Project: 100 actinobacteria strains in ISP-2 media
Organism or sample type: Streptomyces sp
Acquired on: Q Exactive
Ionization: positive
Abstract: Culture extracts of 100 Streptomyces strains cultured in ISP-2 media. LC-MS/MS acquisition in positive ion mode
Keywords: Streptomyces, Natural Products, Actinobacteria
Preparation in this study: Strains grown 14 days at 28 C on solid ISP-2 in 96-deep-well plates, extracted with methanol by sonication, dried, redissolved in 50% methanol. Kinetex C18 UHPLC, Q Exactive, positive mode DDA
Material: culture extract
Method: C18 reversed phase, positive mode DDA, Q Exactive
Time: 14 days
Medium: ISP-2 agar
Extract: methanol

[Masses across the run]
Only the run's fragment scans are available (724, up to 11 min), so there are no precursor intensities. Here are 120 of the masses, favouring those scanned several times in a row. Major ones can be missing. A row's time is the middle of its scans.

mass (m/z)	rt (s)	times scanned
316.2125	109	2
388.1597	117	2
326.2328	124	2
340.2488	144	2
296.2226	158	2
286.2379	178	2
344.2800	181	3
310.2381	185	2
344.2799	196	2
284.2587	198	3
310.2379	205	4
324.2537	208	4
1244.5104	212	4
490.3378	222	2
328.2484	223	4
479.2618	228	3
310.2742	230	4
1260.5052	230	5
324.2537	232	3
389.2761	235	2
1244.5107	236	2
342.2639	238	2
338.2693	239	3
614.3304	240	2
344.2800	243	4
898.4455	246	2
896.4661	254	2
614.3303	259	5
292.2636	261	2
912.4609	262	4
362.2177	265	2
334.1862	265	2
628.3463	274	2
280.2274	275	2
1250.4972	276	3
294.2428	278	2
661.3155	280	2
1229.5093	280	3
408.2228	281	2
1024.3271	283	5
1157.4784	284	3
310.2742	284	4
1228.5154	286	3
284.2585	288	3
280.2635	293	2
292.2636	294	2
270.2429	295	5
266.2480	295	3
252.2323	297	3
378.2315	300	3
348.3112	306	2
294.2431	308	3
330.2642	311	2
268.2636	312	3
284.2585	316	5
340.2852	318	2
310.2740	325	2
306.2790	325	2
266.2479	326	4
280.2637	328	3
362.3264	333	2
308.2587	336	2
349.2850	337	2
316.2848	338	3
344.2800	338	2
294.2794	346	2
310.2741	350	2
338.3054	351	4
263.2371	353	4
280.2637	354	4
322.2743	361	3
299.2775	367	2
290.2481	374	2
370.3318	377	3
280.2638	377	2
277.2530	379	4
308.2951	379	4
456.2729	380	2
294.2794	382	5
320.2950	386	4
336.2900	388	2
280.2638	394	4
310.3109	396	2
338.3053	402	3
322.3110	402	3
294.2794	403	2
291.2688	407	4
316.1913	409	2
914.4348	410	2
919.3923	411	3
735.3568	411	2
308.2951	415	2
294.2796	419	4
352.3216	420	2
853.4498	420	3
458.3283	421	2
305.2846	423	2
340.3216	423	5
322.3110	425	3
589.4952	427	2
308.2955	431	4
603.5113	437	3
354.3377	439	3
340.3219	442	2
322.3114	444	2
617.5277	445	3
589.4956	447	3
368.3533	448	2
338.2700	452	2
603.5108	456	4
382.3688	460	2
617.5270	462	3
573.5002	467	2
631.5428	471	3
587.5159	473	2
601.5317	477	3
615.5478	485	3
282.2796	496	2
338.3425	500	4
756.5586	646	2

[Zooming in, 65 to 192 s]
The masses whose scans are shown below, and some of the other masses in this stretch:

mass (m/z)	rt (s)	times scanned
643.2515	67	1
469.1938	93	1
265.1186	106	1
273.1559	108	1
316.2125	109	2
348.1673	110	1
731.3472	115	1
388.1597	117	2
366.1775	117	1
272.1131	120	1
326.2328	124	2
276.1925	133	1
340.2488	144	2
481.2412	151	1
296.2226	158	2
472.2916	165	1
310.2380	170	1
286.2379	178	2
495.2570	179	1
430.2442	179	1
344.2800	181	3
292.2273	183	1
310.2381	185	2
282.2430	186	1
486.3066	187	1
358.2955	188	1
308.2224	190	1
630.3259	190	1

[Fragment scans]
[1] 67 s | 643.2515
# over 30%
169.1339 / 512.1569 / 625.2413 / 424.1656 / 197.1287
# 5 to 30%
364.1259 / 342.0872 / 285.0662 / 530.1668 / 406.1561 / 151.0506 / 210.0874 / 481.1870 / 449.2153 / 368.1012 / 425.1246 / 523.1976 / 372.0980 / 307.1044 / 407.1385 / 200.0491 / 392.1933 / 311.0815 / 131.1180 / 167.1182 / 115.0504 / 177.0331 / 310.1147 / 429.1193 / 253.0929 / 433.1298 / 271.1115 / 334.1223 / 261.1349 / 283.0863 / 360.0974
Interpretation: Precursor loses H2O to 625.2413. By mass alone: 169.1339 C9H17N2O+, 167.1182 C9H15N2O+, 131.1180 C6H15N2O+, 115.0504 C4H7N2O2+. Tentative formulas, best first: C33H35N6O8+, score 0.20. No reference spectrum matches.

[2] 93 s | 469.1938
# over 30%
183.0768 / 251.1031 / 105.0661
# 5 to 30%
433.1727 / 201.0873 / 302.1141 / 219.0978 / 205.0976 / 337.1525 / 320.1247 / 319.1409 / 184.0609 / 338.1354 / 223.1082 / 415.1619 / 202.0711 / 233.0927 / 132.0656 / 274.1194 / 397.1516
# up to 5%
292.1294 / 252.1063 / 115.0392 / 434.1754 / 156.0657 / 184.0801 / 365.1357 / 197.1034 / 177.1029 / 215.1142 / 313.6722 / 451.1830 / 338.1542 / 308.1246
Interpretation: Likely formula C20H28N4O9 ([M+H]+, ion C20H29N4O9+). Class: Polypeptides.
Peak assignments: 105.0661 = C3H9N2O2+; 115.0392 = C5H7O3+; 132.0656 = C5H10NO3+; 183.0768 = C8H11N2O3+; 184.0609 = C8H10NO4+; 201.0873 = C8H13N2O4+; 202.0711 = C8H12NO5+; 205.0976 = C11H13N2O2+; 219.0978 = C8H15N2O5+; 223.1082 = C11H15N2O3+; 233.0927 = C12H13N2O3+; 251.1031 = C12H15N2O4+; 274.1194 = C14H16N3O3+; 292.1294 = C14H18N3O4+; 302.1141 = C15H16N3O4+; 319.1409 = C15H19N4O4+; 320.1247 = C15H18N3O5+; 338.1354 = C15H20N3O6+; 415.1619 = C20H23N4O6+ (loss of 3 H2O); 433.1727 = C20H25N4O7+ (loss of 2 H2O)

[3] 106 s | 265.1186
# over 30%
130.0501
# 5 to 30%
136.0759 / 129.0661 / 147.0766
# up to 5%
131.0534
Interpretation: C13H16N2O4, seen as [M+H]+. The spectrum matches Phenylacetylglutamine, NC(=O)CCC(NC(=O)Cc1ccccc1)C(=O)O (MSI level 2). Compound class: Organic acids and derivatives / Carboxylic acids and derivatives.
Peak assignments: 129.0661 = C5H9N2O2+; 130.0501 = C5H8NO3+; 136.0759 = C8H10NO+; 147.0766 = C5H11N2O3+

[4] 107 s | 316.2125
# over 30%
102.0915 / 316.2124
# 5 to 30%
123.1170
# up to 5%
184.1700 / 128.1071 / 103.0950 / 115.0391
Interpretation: Likely formula C16H29NO5 ([M+H]+, ion C16H30NO5+).
Possible structures for C16H29NO5 [M+H]+ (probability): COC(=O)CCC(=O)OCCN1C(C)(C)CC(O)CC1(C)C 0.11; CC1(C)CC(OC(=O)CCCC(=O)O)CC(C)(C)N1CCO (in silico) 0.03; COC(=O)CCC(=O)OC1CC(C)(C)N(CCO)C(C)(C)C1 (in silico) 0.03; none of these 0.83
Peak assignments: 102.0915 = C5H12NO+; 123.1170 = C9H15+; 316.2124 = C16H30NO5+ (precursor)

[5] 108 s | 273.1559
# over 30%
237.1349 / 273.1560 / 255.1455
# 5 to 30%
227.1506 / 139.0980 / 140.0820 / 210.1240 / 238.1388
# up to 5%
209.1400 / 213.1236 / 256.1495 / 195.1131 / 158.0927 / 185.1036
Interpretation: Ion formula probably C11H21N4O4+.
Peak assignments: 139.0980 = C6H11N4+; 140.0820 = C6H10N3O+; 210.1240 = C10H16N3O2+ (loss of CH5NO2); 227.1506 = C10H19N4O2+ (loss of CH2O2); 237.1349 = C11H17N4O2+ (loss of 2 H2O); 255.1455 = C11H19N4O3+ (loss of H2O); 273.1560 = C11H21N4O4+ (precursor)

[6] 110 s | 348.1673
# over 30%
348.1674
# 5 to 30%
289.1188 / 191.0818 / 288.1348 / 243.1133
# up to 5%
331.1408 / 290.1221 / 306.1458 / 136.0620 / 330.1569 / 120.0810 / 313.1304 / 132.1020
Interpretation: Likely formula C16H21N5O4 ([M+H]+, ion C16H22N5O4+). Class: Carboxylic acids and derivatives.
Peak assignments: 136.0620 = C5H6N5+; 191.0818 = C10H11N2O2+; 243.1133 = C14H15N2O2+; 288.1348 = C15H18N3O3+ (loss of CH4N2O); 289.1188 = C15H17N2O4+ (loss of CH5N3); 306.1458 = C15H20N3O4+ (loss of CH2N2); 331.1408 = C16H19N4O4+ (loss of NH3); 348.1674 = C16H22N5O4+ (precursor)

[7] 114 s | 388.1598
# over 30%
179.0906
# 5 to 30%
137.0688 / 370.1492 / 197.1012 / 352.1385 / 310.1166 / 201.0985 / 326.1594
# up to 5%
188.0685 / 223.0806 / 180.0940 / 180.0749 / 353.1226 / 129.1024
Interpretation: Likely formula C16H23N5O5 ([M+Na]+, ion C16H23N5NaO5+). Class: Carboxylic acids and derivatives. This ion alone may not settle the call.
Peak assignments: 137.0688 = C5H10N2NaO+; 188.0685 = C9H11NNaO2+; 197.1012 = C6H14N4NaO2+; 201.0985 = C7H13N4O3+; 310.1166 = C15H17N3NaO3+ (loss of CH6N2O2); 326.1594 = C15H21N5NaO2+ (loss of CH2O3); 370.1492 = C16H21N5NaO4+ (loss of H2O)

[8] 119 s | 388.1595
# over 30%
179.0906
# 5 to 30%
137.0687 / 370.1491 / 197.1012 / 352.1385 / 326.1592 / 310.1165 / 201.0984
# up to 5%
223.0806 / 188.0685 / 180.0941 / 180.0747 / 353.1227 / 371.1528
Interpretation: Likely formula C16H23N5O5 ([M+Na]+, ion C16H23N5NaO5+). Class: Carboxylic acids and derivatives. This ion alone may not settle the call.
Peak assignments: 137.0687 = C5H10N2NaO+; 197.1012 = C6H14N4NaO2+; 201.0984 = C7H13N4O3+; 223.0806 = C7H12N4NaO3+; 310.1165 = C15H17N3NaO3+ (loss of CH6N2O2); 326.1592 = C15H21N5NaO2+ (loss of CH2O3); 370.1491 = C16H21N5NaO4+ (loss of H2O)

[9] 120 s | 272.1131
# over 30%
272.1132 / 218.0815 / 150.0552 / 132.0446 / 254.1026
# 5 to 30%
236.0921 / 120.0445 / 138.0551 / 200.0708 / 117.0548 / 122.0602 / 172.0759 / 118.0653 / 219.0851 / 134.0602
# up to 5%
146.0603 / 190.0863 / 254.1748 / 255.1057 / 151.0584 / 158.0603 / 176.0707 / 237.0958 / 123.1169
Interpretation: Tentatively O=C(O)c1ccccc1NCC(O)C(O)C(O)CO (C12H17NO6, [M+H]+). Class: Benzene and substituted derivatives.
Possible structures for C12H17NO6 [M+H]+ (probability): O=C(O)c1ccccc1NCC(O)C(O)C(O)CO 0.69; none of these 0.31
Peak assignments: 117.0548 = C5H9O3+; 118.0653 = C8H8N+; 120.0445 = C7H6NO+; 122.0602 = C7H8NO+; 132.0446 = C8H6NO+; 134.0602 = C8H8NO+; 138.0551 = C7H8NO2+; 146.0603 = C9H8NO+; 150.0552 = C8H8NO2+; 172.0759 = C11H10NO+; 200.0708 = C12H10NO2+; 218.0815 = C12H12NO3+ (loss of 3 H2O); 236.0921 = C12H14NO4+ (loss of 2 H2O); 254.1026 = C12H16NO5+ (loss of H2O); 272.1132 = C12H18NO6+ (precursor)

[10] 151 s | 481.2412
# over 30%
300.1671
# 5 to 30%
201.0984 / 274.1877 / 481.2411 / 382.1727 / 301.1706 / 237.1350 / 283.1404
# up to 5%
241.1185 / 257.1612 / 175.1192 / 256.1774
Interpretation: No formula scored well. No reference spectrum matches.

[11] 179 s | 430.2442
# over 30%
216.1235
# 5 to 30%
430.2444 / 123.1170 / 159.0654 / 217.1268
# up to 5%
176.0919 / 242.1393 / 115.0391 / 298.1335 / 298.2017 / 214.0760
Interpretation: [M+H]+ of C21H35NO8, probably COC(=O)CCC(=O)OCCN1C(C)(C)CC(OC(=O)CCC(=O)OC)CC1(C)C. Class: Carboxylic acids and derivatives.
Possible structures for C21H35NO8 [M+H]+ (probability): COC(=O)CCC(=O)OCCN1C(C)(C)CC(OC(=O)CCC(=O)OC)CC1(C)C 0.77; none of these 0.23
Peak assignments: 123.1170 = C9H15+; 159.0654 = C7H11O4+; 176.0919 = C7H14NO4+; 216.1235 = C10H18NO4+; 430.2444 = C21H36NO8+ (precursor)

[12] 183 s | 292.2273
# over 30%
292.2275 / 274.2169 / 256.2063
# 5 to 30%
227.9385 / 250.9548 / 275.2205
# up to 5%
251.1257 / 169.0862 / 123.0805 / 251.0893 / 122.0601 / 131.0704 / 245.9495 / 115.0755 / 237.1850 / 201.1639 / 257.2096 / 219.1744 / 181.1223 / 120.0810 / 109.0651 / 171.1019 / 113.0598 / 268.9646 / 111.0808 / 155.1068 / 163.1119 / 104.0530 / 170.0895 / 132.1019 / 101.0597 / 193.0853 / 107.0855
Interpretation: Likely formula C18H29NO2 ([M+H]+, ion C18H30NO2+).
Peak assignments: 115.0755 = C6H11O2+; 122.0601 = C7H8NO+; 123.0805 = C8H11O+; 256.2063 = C18H26N+ (loss of 2 H2O); 274.2169 = C18H28NO+ (loss of H2O); 292.2275 = C18H30NO2+ (precursor)

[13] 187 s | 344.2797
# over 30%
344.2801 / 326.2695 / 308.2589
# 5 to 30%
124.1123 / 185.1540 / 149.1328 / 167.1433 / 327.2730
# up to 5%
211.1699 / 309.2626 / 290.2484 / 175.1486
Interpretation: Composition C19H38NO4+; not identified further.
Peak assignments: 124.1123 = C8H14N+; 149.1328 = C11H17+; 167.1433 = C11H19O+; 185.1540 = C11H21O2+; 211.1699 = C13H23O2+; 290.2484 = C19H32NO+ (loss of 3 H2O); 308.2589 = C19H34NO2+ (loss of 2 H2O); 326.2695 = C19H36NO3+ (loss of H2O); 344.2801 = C19H38NO4+ (precursor)

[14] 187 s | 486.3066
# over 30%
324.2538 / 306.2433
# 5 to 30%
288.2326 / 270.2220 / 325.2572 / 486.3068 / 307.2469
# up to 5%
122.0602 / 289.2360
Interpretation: Likely formula C25H43NO8 ([M+H]+, ion C25H44NO8+).
Peak assignments: 122.0602 = C7H8NO+; 288.2326 = C19H30NO+; 306.2433 = C19H32NO2+; 324.2538 = C19H34NO3+; 486.3068 = C25H44NO8+ (precursor)

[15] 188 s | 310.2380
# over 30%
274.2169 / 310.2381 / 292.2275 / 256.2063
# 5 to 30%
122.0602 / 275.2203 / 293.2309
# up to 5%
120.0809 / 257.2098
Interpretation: Likely formula C18H31NO3 ([M+H]+, ion C18H32NO3+).
Peak assignments: 120.0809 = C8H10N+; 122.0602 = C7H8NO+; 256.2063 = C18H26N+ (loss of 3 H2O); 274.2169 = C18H28NO+ (loss of 2 H2O); 292.2275 = C18H30NO2+ (loss of H2O); 310.2381 = C18H32NO3+ (precursor)

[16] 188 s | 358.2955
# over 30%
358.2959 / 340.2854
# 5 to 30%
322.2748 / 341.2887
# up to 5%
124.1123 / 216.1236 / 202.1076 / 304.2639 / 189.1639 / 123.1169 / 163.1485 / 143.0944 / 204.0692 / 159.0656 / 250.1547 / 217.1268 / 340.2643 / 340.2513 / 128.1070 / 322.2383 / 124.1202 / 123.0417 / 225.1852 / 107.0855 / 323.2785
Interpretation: Composition C20H40NO4+; not identified further.
Peak assignments: 123.1169 = C9H15+; 124.1123 = C8H14N+; 163.1485 = C12H19+; 189.1639 = C14H21+; 202.1076 = C9H16NO4+; 216.1236 = C10H18NO4+; 304.2639 = C20H34NO+ (loss of 3 H2O); 322.2748 = C20H36NO2+ (loss of 2 H2O); 340.2854 = C20H38NO3+ (loss of H2O); 358.2959 = C20H40NO4+ (precursor)

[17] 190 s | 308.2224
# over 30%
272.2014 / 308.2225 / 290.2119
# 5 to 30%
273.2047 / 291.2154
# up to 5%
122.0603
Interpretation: Likely formula C18H29NO3 ([M+H]+, ion C18H30NO3+).
Peak assignments: 272.2014 = C18H26NO+ (loss of 2 H2O); 290.2119 = C18H28NO2+ (loss of H2O); 308.2225 = C18H30NO3+ (precursor)

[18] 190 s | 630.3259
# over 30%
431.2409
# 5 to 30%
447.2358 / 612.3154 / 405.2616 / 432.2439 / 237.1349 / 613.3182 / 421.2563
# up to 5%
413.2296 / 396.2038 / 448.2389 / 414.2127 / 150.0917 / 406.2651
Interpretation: Precursor loses H2O to 612.3154. No formula scored well. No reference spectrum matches.

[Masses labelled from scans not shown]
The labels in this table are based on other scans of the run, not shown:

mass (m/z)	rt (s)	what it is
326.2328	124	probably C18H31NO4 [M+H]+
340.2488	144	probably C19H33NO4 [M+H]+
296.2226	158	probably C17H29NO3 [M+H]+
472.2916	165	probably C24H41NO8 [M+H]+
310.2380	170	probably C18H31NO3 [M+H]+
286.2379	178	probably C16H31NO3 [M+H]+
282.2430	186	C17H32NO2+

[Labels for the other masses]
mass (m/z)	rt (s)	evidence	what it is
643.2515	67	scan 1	unlabelled
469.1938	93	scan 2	probably C20H28N4O9 [M+H]+
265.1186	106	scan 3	putatively Phenylacetylglutamine, C13H16N2O4 [M+H]+
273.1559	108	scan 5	tentatively C11H21N4O4+
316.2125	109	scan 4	probably C16H29NO5 [M+H]+
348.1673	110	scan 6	probably C16H21N5O4 [M+H]+
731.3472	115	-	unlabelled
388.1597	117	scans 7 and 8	probably C16H23N5O5 [M+Na]+
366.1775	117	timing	probably [M+H]+ of the molecule that gives 388.1597 (C16H23N5O5)
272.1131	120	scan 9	tentatively O=C(O)c1ccccc1NCC(O)C(O)C(O)CO, C12H17NO6 [M+H]+
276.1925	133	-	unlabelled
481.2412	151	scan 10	unlabelled
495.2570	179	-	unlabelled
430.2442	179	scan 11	likely COC(=O)CCC(=O)OCCN1C(C)(C)CC(OC(=O)CCC(=O)OC)CC1(C)C, C21H35NO8 [M+H]+, usually a lab contaminant
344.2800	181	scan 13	C19H38NO4+
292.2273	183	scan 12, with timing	probably [M+H-H2O]+ of the molecule that gives 310.2381 (C18H31NO3)
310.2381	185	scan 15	probably C18H31NO3 [M+H]+
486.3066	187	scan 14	probably C25H43NO8 [M+H]+
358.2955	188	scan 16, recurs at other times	C20H40NO4+ (perhaps background, or a peak's tail)
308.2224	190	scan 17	probably C18H29NO3 [M+H]+
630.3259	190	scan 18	unlabelled

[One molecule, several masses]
- At 117 s, 2 masses probably come from one molecule, C16H23N5O5: 388.1597 [M+Na]+ and 366.1775 [M+H]+.
- At 185 s, 2 masses probably come from one molecule, C18H31NO3: 310.2381 [M+H]+ and 292.2273 [M+H-H2O]+.